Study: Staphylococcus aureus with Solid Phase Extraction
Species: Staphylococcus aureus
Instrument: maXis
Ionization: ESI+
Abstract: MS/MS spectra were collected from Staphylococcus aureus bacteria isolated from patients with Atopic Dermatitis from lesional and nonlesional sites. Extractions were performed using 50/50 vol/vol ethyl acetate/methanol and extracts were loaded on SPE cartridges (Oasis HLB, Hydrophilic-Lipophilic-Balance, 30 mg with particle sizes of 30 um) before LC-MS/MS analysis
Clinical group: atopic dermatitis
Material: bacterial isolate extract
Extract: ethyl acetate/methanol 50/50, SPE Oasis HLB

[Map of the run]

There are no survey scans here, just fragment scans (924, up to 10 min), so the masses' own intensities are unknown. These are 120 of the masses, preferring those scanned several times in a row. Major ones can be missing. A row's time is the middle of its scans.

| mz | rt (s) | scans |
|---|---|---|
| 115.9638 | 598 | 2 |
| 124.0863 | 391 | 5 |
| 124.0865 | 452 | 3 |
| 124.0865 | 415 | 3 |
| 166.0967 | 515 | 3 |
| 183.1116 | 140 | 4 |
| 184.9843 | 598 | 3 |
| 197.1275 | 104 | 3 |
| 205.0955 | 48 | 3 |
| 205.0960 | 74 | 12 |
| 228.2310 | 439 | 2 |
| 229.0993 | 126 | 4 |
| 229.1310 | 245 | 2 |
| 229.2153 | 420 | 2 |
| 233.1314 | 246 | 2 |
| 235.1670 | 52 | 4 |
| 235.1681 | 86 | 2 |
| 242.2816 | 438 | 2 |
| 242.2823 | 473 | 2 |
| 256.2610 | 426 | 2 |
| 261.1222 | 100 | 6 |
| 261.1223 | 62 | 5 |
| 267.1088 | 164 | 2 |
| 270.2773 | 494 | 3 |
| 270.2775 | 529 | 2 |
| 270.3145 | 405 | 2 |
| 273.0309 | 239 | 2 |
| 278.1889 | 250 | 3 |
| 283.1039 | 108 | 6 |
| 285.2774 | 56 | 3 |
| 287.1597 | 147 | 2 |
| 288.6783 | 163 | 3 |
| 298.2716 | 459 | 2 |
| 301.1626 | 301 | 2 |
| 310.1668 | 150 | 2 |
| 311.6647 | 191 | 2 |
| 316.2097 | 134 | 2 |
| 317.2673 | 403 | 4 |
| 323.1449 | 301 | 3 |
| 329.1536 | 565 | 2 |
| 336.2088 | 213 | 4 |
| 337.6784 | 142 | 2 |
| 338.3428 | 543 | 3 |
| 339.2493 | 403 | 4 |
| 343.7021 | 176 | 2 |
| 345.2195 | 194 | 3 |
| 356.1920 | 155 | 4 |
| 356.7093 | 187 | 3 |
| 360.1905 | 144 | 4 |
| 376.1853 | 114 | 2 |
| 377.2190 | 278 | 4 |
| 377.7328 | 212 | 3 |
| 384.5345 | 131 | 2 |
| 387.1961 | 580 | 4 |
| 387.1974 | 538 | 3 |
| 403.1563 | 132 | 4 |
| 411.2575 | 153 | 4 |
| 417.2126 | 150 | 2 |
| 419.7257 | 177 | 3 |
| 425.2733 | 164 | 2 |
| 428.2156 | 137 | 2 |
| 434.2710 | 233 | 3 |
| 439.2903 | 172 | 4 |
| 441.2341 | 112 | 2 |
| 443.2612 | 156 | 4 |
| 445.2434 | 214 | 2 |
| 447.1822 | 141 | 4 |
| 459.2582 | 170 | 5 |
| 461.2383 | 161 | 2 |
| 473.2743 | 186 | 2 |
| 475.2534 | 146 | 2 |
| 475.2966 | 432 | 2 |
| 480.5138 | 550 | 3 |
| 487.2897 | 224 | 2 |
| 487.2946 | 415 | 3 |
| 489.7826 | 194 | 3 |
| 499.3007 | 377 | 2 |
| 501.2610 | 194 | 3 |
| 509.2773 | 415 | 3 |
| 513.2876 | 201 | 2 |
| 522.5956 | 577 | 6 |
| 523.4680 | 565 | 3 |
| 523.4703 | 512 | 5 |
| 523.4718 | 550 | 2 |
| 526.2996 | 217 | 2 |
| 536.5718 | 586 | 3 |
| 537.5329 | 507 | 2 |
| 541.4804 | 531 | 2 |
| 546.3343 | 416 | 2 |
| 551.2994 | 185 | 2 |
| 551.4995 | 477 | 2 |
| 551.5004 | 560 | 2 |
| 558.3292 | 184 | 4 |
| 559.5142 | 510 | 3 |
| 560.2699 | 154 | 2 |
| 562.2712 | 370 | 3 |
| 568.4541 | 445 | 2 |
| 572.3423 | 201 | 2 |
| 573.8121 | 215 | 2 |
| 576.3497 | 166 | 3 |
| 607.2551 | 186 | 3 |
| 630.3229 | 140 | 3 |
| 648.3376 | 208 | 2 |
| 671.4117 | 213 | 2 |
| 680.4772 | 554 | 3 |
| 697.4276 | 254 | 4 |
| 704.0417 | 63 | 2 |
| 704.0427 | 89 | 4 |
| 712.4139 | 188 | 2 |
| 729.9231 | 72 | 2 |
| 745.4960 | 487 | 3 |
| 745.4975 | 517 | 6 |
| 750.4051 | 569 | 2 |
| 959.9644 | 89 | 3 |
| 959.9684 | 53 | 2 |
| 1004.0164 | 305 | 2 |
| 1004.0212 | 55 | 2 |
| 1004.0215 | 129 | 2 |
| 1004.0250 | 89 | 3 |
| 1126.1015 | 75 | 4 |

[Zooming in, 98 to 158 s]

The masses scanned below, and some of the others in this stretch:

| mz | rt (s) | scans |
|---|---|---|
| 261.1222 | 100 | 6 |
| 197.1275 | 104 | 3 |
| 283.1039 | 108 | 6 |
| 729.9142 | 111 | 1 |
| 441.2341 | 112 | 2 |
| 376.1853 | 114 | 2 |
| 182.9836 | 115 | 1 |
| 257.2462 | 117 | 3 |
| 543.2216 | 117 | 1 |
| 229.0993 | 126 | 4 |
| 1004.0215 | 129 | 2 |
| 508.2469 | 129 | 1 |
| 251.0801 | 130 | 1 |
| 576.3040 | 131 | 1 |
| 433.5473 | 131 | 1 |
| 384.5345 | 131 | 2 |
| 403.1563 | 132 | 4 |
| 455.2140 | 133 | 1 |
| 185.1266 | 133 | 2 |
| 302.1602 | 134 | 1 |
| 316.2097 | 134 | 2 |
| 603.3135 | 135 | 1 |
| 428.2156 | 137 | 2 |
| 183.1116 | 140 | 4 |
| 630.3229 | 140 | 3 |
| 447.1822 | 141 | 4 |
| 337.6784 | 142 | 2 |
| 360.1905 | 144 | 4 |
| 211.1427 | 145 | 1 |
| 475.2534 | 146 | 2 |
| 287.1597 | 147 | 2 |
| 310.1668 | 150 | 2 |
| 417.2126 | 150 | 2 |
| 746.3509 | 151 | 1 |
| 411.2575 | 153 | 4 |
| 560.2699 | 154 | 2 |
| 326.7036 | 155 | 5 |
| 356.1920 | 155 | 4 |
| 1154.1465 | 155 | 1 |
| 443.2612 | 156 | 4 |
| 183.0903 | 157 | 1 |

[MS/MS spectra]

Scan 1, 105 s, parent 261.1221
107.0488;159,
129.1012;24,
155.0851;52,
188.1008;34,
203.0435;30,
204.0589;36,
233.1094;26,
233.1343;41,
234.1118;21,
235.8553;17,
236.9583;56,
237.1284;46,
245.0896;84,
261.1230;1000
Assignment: Tentative composition C14H17N2O3+.
Assigned peaks:
  107.0488 = C7H7O+
  129.1012 = C6H13N2O+
  155.0851 = C12H11+
  203.0435 = C10H7N2O3+
  234.1118 = C13H16NO3+
  245.0896 = C13H13N2O3+
  261.1230 = precursor
Ranked candidates for C14H16N2O3 [M+H]+:
  cyclo(tyrosyl-prolyl), O=C1NC(Cc2ccc(O)cc2)C(=O)N2CCCC12, p=0.23
  none of these, p=0.77

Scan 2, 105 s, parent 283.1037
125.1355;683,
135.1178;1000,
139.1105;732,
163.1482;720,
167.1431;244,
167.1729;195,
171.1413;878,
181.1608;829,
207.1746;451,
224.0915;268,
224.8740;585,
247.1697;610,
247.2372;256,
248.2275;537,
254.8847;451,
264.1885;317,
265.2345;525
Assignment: Fragments with one fitting formula: 135.1178 C10H15+.

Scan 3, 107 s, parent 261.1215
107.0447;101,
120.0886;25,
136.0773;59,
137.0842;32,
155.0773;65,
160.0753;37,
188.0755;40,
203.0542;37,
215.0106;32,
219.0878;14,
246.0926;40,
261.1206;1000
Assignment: Tentatively cyclo(tyrosyl-prolyl), O=C1NC(Cc2ccc(O)cc2)C(=O)N2CCCC12 or a related isomer (C14H16N2O3, [M+H]+).

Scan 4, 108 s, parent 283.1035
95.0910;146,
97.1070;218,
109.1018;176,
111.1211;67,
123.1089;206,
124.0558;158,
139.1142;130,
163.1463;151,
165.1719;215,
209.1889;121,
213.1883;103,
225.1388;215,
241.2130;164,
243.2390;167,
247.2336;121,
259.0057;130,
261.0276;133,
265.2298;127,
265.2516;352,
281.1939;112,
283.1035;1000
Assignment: Tentative composition C14H16N2NaO3+. This ion alone may not settle the call. Some main peaks are unassigned, so the spectrum may be mixed.

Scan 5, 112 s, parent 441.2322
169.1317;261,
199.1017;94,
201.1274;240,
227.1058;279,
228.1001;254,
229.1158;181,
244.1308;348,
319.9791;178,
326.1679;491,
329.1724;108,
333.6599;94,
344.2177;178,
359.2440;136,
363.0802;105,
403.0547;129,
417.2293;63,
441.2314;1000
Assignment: Ion C20H33N4O7+, likely [M+H]+ of C20H32N4O7; structure open. A better scan would help confirm this.
Assigned peaks:
  169.1317 = C9H17N2O+
  199.1017 = C4H15N4O5+
  201.1274 = C14H17O+
  227.1058 = C15H15O2+
  228.1001 = C14H14NO2+
  326.1679 = C15H24N3O5+
  344.2177 = C16H30N3O5+
  441.2314 = precursor

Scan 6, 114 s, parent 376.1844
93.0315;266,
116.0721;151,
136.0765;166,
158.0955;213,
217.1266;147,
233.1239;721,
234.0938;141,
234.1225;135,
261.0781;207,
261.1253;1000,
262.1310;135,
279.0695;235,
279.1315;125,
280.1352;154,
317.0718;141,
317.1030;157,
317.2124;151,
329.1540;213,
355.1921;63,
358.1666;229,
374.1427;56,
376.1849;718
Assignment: Tentatively Pro-Tyr-Pro, O=C(NC(Cc1ccc(O)cc1)C(=O)N1CCCC1C(=O)O)C1CCCN1 or a related isomer (C19H25N3O5, [M+H]+). A better scan would help confirm this.
Assigned peaks:
  136.0765 = C8H10NO+
  158.0955 = C11H12N+
  234.1225 = C12H16N3O2+
  279.1315 = C14H19N2O4+
  280.1352 = C18H18NO2+
  376.1849 = precursor

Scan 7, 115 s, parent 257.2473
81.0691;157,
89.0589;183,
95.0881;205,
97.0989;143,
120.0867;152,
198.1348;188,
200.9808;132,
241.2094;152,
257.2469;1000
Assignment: Ion C16H33O2+, likely [M+H]+ of C16H32O2; structure open.

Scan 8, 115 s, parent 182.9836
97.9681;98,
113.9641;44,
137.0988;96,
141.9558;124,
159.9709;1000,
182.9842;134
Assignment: Reads as inorganic or metal-containing ion. A better scan would help confirm this.

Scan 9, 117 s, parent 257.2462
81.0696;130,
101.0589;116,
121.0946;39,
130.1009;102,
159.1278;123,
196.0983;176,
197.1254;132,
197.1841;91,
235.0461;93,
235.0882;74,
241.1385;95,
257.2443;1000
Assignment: Tentative composition C16H33O2+. A better scan would help confirm this.

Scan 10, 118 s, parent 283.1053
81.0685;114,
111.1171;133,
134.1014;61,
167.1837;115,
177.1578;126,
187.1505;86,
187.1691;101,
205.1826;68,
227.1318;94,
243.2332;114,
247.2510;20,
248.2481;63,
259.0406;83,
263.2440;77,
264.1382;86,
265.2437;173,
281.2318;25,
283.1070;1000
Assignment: The ion is C14H16N2NaO3+. This ion alone may not settle the call.

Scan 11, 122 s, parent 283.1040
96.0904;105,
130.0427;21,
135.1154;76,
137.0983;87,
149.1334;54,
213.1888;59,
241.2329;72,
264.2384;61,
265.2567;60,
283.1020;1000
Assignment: The ion is C14H16N2NaO3+. This ion alone may not settle the call.

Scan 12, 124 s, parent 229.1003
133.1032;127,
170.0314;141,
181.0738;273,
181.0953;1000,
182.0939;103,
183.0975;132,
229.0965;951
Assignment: Neutral losses: CH4S to 181.0953. Formula candidates: C10H17N2O2S+ 0.21.

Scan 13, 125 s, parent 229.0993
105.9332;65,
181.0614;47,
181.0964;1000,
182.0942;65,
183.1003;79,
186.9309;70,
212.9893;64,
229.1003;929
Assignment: Ion C10H17N2O2S+, likely [M+H]+ of C10H16N2O2S; structure open. A better scan would help confirm this.
Assigned peaks:
  181.0964 = C9H13N2O2+
  229.1003 = precursor
Ranked candidates for C10H16N2O2S [M+H]+:
  cyclo(methionylpropyl), CSCCC1NC(=O)C2CCCN2C1=O, p=0.26
  none of these, p=0.74

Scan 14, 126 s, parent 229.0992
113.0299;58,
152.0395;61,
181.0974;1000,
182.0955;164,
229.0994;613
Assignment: Tentative composition C10H17N2O2S+.
Assigned peaks:
  181.0974 = C9H13N2O2+
  229.0994 = precursor
Ranked candidates for C10H16N2O2S [M+H]+:
  cyclo(methionylpropyl), CSCCC1NC(=O)C2CCCN2C1=O, p=0.47
  none of these, p=0.53

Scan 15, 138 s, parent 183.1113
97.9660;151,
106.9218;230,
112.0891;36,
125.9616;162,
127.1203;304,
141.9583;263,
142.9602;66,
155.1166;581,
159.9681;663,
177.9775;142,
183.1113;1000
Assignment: The ion is C9H15N2O2+. A better scan would help confirm this. Some main peaks are unassigned, so the spectrum may be mixed.

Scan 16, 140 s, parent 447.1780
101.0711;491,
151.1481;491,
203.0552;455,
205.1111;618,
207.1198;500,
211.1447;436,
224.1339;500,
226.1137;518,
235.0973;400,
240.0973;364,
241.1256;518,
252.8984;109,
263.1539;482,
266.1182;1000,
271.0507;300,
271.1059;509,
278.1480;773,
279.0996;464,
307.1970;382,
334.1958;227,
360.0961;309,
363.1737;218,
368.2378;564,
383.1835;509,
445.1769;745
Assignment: Fragments with one fitting formula: 151.1481 C11H19+, 101.0711 C4H9N2O+.

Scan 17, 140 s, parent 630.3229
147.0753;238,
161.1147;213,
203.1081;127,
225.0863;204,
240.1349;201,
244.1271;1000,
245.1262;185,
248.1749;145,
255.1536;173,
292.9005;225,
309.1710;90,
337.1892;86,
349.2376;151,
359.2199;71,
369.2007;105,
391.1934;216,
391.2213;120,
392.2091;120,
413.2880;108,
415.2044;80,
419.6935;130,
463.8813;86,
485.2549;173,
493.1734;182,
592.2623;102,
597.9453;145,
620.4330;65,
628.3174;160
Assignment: Ion C30H44N7O8+, likely [M+H]+ of C30H43N7O8; structure open. Likely class: Polypeptides. A better scan would help confirm this.
Assigned peaks:
  147.0753 = C5H11N2O3+
  203.1081 = C13H15O2+
  248.1749 = C14H22N3O+
Ranked candidates for C30H43N7O8 [M+H]+:
  NCCCCC(NC(=O)C1CCC(=O)N1)C(=O)NC(Cc1ccccc1)C(=O)N1CCCC1C(=O)NC(CCC(N)=O)C(=O)O (in silico), p=0.20
  none of these, p=0.80

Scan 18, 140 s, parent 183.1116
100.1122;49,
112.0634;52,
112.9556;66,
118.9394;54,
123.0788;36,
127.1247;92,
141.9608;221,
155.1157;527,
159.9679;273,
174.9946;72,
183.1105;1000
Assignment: Ion C9H15N2O2+, likely [M+H]+ of C9H14N2O2; structure open.

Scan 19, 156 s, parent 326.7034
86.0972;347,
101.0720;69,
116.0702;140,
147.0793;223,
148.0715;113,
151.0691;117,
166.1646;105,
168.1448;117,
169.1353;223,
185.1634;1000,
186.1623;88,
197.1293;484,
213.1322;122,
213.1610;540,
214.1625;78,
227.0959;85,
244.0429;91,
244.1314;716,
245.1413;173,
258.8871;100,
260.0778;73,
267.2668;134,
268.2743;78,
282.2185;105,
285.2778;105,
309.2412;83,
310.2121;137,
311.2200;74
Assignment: Fragments with one fitting formula: 116.0702 C5H10NO2+, 101.0720 C4H9N2O+, 86.0972 C5H12N+.

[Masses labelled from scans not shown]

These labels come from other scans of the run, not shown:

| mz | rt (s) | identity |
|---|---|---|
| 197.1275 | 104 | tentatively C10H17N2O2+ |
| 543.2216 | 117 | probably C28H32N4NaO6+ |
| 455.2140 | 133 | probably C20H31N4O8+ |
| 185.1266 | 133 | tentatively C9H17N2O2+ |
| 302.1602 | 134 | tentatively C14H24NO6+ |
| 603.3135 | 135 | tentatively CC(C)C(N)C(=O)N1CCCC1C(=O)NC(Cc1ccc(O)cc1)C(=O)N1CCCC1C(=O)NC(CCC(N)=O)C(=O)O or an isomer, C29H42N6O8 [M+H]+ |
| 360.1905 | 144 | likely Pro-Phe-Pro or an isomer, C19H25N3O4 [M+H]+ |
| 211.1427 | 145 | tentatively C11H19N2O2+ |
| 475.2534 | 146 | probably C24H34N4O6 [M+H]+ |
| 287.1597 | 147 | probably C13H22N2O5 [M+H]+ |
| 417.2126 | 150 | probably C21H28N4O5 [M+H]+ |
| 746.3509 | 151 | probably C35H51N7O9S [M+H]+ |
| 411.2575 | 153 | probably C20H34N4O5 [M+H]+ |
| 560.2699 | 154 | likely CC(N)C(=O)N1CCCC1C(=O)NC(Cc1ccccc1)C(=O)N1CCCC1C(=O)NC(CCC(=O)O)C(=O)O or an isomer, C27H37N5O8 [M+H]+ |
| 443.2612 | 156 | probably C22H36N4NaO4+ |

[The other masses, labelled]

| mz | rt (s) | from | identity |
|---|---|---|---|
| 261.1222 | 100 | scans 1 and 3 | tentatively cyclo(tyrosyl-prolyl) or an isomer, C14H16N2O3 [M+H]+ |
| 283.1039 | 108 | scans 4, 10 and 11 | tentatively C14H16N2NaO3+ (the spectrum may be mixed) |
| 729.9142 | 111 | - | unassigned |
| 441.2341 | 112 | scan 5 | probably C20H32N4O7 [M+H]+ |
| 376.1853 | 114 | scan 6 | tentatively Pro-Tyr-Pro or an isomer, C19H25N3O5 [M+H]+ |
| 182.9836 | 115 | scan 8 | probably an inorganic or metal-containing ion |
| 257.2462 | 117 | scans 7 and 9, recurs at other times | probably C16H32O2 [M+H]+ (perhaps background, or a peak's tail) |
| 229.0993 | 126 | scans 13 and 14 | probably C10H16N2O2S [M+H]+ |
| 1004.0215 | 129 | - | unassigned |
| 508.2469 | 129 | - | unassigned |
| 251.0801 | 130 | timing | probably [M+Na]+ of the molecule that gives 229.0993 (C10H16N2O2S) |
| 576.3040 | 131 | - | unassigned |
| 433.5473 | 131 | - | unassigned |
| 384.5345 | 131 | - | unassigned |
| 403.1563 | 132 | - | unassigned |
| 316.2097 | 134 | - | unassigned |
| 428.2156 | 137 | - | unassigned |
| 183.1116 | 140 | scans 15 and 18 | probably C9H14N2O2 [M+H]+ |
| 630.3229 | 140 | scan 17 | probably C30H43N7O8 [M+H]+ |
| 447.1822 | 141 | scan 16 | unassigned |
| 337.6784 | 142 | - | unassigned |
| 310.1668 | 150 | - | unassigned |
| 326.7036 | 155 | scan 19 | unassigned |
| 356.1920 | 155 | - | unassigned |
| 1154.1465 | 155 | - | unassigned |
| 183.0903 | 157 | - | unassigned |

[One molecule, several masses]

- At 126 s, 2 masses probably come from one molecule, C10H16N2O2S: 229.0993 [M+H]+ and 251.0801 [M+Na]+.